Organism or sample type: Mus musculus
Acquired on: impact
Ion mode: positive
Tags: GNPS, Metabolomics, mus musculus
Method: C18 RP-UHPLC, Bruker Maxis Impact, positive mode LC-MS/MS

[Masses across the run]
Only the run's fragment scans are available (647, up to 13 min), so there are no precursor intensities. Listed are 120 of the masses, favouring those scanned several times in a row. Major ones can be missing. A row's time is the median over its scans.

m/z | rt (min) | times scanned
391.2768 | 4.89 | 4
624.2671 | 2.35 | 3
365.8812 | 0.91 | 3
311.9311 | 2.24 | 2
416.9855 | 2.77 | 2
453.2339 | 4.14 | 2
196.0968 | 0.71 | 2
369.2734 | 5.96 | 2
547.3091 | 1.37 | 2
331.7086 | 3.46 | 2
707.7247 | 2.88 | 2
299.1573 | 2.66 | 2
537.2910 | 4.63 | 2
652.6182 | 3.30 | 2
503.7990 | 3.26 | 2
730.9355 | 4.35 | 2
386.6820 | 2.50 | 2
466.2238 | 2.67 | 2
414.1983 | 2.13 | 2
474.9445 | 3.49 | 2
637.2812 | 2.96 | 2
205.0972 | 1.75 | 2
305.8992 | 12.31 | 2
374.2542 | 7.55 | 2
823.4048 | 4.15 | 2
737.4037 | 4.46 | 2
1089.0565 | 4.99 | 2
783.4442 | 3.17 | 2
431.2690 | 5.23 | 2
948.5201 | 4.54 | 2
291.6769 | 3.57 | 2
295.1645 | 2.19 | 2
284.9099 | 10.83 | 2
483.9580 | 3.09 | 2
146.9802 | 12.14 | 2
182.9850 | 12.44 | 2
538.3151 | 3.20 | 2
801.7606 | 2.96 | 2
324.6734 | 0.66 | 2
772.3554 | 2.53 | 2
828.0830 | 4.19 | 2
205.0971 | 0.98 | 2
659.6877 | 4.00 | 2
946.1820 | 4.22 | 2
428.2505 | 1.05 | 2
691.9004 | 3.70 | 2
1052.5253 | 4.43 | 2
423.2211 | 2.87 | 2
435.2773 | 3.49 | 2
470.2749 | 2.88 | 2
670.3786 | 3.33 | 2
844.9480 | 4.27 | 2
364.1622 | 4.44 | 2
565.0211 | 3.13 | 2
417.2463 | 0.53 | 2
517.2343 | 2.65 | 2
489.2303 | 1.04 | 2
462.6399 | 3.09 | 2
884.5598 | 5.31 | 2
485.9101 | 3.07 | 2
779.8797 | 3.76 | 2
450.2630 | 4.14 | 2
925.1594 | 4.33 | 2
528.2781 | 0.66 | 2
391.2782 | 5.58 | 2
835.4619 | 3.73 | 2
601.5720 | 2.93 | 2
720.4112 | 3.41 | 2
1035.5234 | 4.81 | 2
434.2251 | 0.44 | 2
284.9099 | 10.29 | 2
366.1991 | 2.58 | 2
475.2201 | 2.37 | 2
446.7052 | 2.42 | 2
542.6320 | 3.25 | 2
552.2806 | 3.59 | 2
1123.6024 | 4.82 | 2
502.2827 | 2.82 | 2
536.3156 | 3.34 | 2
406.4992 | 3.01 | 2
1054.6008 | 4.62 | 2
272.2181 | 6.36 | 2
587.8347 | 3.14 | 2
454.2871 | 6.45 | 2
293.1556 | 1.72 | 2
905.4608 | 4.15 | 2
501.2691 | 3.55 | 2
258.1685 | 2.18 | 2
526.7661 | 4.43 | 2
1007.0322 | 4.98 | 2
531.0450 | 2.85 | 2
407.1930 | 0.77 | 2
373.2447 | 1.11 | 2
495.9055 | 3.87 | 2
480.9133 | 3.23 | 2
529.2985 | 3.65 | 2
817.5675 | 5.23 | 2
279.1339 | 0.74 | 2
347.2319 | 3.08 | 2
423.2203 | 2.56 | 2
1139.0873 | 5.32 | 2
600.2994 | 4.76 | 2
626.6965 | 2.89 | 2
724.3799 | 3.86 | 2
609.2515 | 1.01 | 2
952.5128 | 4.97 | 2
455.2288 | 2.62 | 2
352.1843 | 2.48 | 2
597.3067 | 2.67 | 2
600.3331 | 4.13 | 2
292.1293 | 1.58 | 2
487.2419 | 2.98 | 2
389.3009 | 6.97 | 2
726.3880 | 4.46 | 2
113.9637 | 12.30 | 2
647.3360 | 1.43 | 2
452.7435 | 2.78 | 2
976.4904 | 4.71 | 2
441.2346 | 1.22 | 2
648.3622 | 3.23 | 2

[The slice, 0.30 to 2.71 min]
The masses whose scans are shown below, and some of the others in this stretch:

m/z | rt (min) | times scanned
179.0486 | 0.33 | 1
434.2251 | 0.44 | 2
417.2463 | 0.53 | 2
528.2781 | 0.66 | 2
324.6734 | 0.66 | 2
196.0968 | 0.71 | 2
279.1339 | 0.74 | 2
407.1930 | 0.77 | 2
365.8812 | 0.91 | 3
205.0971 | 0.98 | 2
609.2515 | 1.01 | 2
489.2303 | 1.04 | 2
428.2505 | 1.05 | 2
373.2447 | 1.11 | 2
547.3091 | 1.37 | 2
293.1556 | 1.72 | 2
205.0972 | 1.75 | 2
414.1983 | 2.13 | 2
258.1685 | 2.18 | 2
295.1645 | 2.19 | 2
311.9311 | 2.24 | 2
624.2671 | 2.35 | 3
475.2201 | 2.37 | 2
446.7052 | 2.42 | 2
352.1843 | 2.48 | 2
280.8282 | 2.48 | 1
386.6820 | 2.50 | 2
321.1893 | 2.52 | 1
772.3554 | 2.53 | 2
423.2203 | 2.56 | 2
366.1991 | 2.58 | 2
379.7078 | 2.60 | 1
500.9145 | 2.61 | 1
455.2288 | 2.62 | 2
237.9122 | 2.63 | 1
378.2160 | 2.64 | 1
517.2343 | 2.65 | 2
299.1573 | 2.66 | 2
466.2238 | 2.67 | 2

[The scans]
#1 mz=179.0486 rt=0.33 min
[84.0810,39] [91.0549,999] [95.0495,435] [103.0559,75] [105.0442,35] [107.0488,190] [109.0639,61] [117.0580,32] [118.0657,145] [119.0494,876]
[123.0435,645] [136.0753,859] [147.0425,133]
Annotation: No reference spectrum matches. No confident formula. Fragments with one fitting formula: 118.0657 C8H8N+, 91.0549 C7H7+. Often a marker: 91.0549 (benzyl or tropylium); isomers are possible.

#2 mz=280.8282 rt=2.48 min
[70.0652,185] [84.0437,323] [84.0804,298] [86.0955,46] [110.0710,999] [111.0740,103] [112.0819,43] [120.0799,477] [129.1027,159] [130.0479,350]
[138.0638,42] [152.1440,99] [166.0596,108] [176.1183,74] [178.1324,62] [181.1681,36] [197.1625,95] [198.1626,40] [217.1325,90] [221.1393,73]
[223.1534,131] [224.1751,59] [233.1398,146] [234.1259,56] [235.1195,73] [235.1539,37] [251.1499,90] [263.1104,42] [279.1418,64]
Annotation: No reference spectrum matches. No confident formula. Fragments with one fitting formula: 70.0652 C4H8N+. Often a marker: 70.0652 (proline immonium); isomers are possible.

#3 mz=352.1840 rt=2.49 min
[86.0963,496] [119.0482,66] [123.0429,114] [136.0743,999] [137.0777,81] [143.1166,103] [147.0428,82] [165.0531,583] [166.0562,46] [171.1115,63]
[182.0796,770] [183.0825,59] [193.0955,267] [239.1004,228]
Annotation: Tentatively Leu-Gly-Tyr, CC(C)CC(N)C(=O)NCC(=O)NC(Cc1ccc(O)cc1)C(=O)O or a related isomer (C17H25N3O5, [M+H]+). Estimated probability 0.51. Class: Polypeptides.
Annotated peaks:
239.1004 C11H15N2O4+
193.0955 C10H13N2O2+
182.0796 C9H12NO3+
171.1115 C8H15N2O2+
147.0428 C9H7O2+
143.1166 C7H15N2O+
136.0743 C8H10NO+
123.0429 C7H7O2+
119.0482 C8H7O+
86.0963 C5H12N+

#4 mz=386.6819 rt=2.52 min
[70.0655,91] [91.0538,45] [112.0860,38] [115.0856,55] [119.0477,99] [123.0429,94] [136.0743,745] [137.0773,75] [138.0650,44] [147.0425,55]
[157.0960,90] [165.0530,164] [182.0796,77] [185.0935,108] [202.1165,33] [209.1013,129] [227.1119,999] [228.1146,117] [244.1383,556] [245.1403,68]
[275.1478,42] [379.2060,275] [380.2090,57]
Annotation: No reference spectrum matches. No confident formula. Fragments with one fitting formula: 115.0856 C5H11N2O+, 70.0655 C4H8N+.

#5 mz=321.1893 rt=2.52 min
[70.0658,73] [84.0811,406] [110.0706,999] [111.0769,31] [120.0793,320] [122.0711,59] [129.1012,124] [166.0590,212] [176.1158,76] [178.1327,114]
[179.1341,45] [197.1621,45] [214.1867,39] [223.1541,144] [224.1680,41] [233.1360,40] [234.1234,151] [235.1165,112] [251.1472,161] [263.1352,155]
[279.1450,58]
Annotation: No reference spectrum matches. No confident formula. Fragments with one fitting formula: 84.0811 C5H10N+, 70.0658 C4H8N+. Often a marker: 84.0811 (lysine or pipecolate immonium); isomers are possible.

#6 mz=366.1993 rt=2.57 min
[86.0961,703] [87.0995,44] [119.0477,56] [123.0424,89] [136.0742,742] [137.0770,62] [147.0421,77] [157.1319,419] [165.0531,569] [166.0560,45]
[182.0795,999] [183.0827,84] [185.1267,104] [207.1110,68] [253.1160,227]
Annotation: Ion C18H28N3O5+, likely [M+H]+ of C18H27N3O5; structure open. Estimated probability 1.00.
Possible structures for C18H27N3O5 [M+H]+ (probability):
Ile-Ala-Tyr, CCC(C)C(N)C(=O)NC(C)C(=O)NC(Cc1ccc(O)cc1)C(=O)O (7%)
Leu-Ala-Tyr, CC(C)CC(N)C(=O)NC(C)C(=O)NC(Cc1ccc(O)cc1)C(=O)O (6%)
other (87%)
Annotated peaks:
253.1160 C12H17N2O4+
207.1110 C11H15N2O2+
182.0795 C9H12NO3+
136.0742 C8H10NO+
86.0961 C5H12N+

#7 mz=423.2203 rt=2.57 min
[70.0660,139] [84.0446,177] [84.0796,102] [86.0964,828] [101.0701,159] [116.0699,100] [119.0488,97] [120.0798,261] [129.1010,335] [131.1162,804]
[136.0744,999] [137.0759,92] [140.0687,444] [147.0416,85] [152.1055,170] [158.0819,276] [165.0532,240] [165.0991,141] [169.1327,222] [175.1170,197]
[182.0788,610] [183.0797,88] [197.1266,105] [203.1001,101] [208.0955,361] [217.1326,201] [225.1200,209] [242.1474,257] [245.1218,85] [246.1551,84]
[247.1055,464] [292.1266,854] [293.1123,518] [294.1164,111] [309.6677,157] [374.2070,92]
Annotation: Tentatively Leu-Gln-Tyr, CC(C)CC(N)C(=O)NC(CCC(N)=O)C(=O)NC(Cc1ccc(O)cc1)C(=O)O or a related isomer (C20H30N4O6, [M+H]+). Estimated probability 0.52.
Possible structures for C20H30N4O6 [M+H]+ (probability):
Leu-Gln-Tyr, CC(C)CC(N)C(=O)NC(CCC(N)=O)C(=O)NC(Cc1ccc(O)cc1)C(=O)O (41%)
Ile-Gln-Tyr, CCC(C)C(N)C(=O)NC(CCC(N)=O)C(=O)NC(Cc1ccc(O)cc1)C(=O)O (16%)
other (43%)
Annotated peaks:
293.1123 C14H17N2O5+
292.1266 C14H18N3O4+
247.1055 C13H15N2O3+
225.1200 C6H17N4O5+
217.1326 C13H17N2O+
208.0955 C11H14NO3+
197.1266 C10H17N2O2+
169.1327 C9H17N2O+
158.0819 C7H12NO3+
140.0687 C5H8N4O+•
119.0488 C8H7O+
116.0699 C5H10NO2+
101.0701 C4H9N2O+
86.0964 C5H12N+
84.0796 C5H10N+
84.0446 C4H6NO+
70.0660 C4H8N+

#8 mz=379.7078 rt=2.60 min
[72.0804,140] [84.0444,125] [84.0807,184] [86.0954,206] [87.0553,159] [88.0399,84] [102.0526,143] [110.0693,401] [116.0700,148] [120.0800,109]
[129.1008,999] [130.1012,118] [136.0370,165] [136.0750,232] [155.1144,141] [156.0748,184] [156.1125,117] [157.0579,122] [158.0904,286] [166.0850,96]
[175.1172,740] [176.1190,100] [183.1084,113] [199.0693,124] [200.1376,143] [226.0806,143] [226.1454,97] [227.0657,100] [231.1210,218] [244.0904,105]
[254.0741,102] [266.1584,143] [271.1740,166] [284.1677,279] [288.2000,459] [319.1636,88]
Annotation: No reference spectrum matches. No confident formula. Fragments with one fitting formula: 116.0700 C5H10NO2+, 88.0399 C3H6NO2+, 87.0553 C3H7N2O+, 86.0954 C5H12N+, 84.0807 C5H10N+, 84.0444 C4H6NO+, 72.0804 C4H10N+. Often a marker: 86.0954 (leucine or isoleucine immonium), 84.0807 (lysine or pipecolate immonium); isomers are possible.

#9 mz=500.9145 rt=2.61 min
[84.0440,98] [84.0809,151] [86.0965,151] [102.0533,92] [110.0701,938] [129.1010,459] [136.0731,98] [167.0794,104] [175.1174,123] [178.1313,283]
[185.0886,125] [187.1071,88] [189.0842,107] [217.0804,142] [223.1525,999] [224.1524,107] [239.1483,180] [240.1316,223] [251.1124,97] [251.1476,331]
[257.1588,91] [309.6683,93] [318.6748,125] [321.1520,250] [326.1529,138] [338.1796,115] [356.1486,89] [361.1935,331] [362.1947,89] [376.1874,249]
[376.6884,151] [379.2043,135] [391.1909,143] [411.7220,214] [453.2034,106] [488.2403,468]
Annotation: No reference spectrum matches. No confident formula. Fragments with one fitting formula: 86.0965 C5H12N+, 84.0809 C5H10N+, 84.0440 C4H6NO+. Often a marker: 86.0965 (leucine or isoleucine immonium), 84.0809 (lysine or pipecolate immonium); isomers are possible.

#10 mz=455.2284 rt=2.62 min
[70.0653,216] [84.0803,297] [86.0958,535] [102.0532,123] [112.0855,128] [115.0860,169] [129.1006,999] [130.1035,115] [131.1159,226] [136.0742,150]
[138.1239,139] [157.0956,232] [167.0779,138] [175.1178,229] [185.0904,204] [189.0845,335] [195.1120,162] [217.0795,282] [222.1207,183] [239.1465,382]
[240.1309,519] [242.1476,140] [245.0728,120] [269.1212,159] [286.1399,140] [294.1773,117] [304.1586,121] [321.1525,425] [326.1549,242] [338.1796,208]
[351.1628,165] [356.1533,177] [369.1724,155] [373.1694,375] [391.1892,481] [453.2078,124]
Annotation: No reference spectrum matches. No confident formula. Fragments with one fitting formula: 115.0860 C5H11N2O+, 86.0958 C5H12N+, 84.0803 C5H10N+, 70.0653 C4H8N+. Often a marker: 86.0958 (leucine or isoleucine immonium), 84.0803 (lysine or pipecolate immonium), 70.0653 (proline immonium); isomers are possible.

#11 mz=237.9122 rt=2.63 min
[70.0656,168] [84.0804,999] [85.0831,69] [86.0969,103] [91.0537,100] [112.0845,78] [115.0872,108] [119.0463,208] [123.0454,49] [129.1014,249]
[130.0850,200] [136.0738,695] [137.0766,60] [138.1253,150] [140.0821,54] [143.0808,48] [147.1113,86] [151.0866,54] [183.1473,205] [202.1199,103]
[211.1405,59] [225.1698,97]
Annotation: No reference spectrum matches. No confident formula.

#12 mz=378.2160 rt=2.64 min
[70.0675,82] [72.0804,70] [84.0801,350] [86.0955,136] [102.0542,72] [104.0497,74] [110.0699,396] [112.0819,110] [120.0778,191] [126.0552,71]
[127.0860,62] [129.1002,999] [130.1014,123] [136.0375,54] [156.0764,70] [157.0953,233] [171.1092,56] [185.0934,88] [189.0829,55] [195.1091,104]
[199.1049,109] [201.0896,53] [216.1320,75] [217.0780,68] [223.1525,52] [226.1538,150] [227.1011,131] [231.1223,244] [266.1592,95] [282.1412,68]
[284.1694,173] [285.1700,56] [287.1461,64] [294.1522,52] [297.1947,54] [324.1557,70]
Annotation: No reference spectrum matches. No confident formula. Fragments with one fitting formula: 104.0497 C7H6N+, 102.0542 C4H8NO2+, 86.0955 C5H12N+, 84.0801 C5H10N+, 72.0804 C4H10N+. Often a marker: 84.0801 (lysine or pipecolate immonium); isomers are possible.

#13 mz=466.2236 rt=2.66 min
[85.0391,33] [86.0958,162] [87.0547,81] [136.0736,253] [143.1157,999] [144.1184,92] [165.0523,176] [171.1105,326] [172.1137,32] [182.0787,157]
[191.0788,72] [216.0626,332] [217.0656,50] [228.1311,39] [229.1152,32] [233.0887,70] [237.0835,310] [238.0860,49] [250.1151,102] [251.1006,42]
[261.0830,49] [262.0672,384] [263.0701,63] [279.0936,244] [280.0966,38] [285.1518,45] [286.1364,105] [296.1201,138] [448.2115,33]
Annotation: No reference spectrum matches. No confident formula. Fragments with one fitting formula: 87.0547 C3H7N2O+, 86.0958 C5H12N+. Often a marker: 86.0958 (leucine or isoleucine immonium); isomers are possible.

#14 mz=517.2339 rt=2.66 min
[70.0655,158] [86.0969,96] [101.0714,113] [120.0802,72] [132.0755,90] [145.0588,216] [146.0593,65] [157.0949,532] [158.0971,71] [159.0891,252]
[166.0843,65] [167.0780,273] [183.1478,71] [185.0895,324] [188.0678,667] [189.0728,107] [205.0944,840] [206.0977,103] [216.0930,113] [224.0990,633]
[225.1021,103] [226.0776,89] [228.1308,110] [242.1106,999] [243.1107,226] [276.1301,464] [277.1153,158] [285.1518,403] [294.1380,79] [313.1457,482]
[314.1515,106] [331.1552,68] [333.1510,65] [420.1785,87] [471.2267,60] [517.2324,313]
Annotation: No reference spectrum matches. No confident formula. Fragments with one fitting formula: 101.0714 C4H9N2O+, 86.0969 C5H12N+, 70.0655 C4H8N+. Often a marker: 70.0655 (proline immonium); isomers are possible.

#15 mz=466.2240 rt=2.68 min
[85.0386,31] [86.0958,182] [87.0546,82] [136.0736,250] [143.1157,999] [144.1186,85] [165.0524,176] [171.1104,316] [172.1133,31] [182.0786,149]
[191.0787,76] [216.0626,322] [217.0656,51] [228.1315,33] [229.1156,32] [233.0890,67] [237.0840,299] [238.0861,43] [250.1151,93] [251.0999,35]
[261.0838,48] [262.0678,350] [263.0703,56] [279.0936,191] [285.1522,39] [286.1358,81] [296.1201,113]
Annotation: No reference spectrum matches. No confident formula. Fragments with one fitting formula: 87.0546 C3H7N2O+, 86.0958 C5H12N+. Often a marker: 86.0958 (leucine or isoleucine immonium); isomers are possible.

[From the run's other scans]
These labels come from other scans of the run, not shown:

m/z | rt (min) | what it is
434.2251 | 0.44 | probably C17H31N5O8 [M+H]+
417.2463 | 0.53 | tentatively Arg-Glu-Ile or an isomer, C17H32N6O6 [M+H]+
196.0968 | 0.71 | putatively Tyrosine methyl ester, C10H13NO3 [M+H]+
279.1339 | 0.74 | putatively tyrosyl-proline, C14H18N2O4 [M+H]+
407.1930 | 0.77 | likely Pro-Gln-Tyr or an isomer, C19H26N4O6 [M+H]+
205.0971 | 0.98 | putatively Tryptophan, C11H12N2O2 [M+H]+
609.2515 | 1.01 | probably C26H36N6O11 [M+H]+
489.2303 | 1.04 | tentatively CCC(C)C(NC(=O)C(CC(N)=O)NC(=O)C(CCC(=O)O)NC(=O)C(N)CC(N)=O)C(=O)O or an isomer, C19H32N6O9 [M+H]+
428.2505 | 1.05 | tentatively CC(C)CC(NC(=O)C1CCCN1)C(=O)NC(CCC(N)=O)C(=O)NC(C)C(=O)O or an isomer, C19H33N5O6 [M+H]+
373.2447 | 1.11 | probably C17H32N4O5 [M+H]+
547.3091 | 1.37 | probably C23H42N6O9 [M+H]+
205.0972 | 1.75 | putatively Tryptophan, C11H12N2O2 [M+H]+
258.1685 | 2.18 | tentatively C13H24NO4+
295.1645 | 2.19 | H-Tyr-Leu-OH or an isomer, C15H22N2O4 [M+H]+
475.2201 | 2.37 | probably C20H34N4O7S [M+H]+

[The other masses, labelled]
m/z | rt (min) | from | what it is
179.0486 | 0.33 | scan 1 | unknown
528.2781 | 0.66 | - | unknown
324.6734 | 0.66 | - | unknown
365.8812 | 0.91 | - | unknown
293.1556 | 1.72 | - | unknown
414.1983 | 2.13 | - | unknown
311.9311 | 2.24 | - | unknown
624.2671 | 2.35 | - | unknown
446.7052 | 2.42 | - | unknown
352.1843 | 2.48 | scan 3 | tentatively Leu-Gly-Tyr or an isomer, C17H25N3O5 [M+H]+
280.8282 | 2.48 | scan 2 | unknown
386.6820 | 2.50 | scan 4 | unknown
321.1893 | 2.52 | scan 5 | unknown
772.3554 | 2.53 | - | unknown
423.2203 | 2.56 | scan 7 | tentatively Leu-Gln-Tyr or an isomer, C20H30N4O6 [M+H]+
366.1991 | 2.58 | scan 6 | probably C18H27N3O5 [M+H]+
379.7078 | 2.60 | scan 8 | unknown
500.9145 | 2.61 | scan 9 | unknown
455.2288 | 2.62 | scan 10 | unknown
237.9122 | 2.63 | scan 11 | unknown
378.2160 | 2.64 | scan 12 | unknown
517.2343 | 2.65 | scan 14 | unknown
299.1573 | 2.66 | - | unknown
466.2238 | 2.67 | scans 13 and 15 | unknown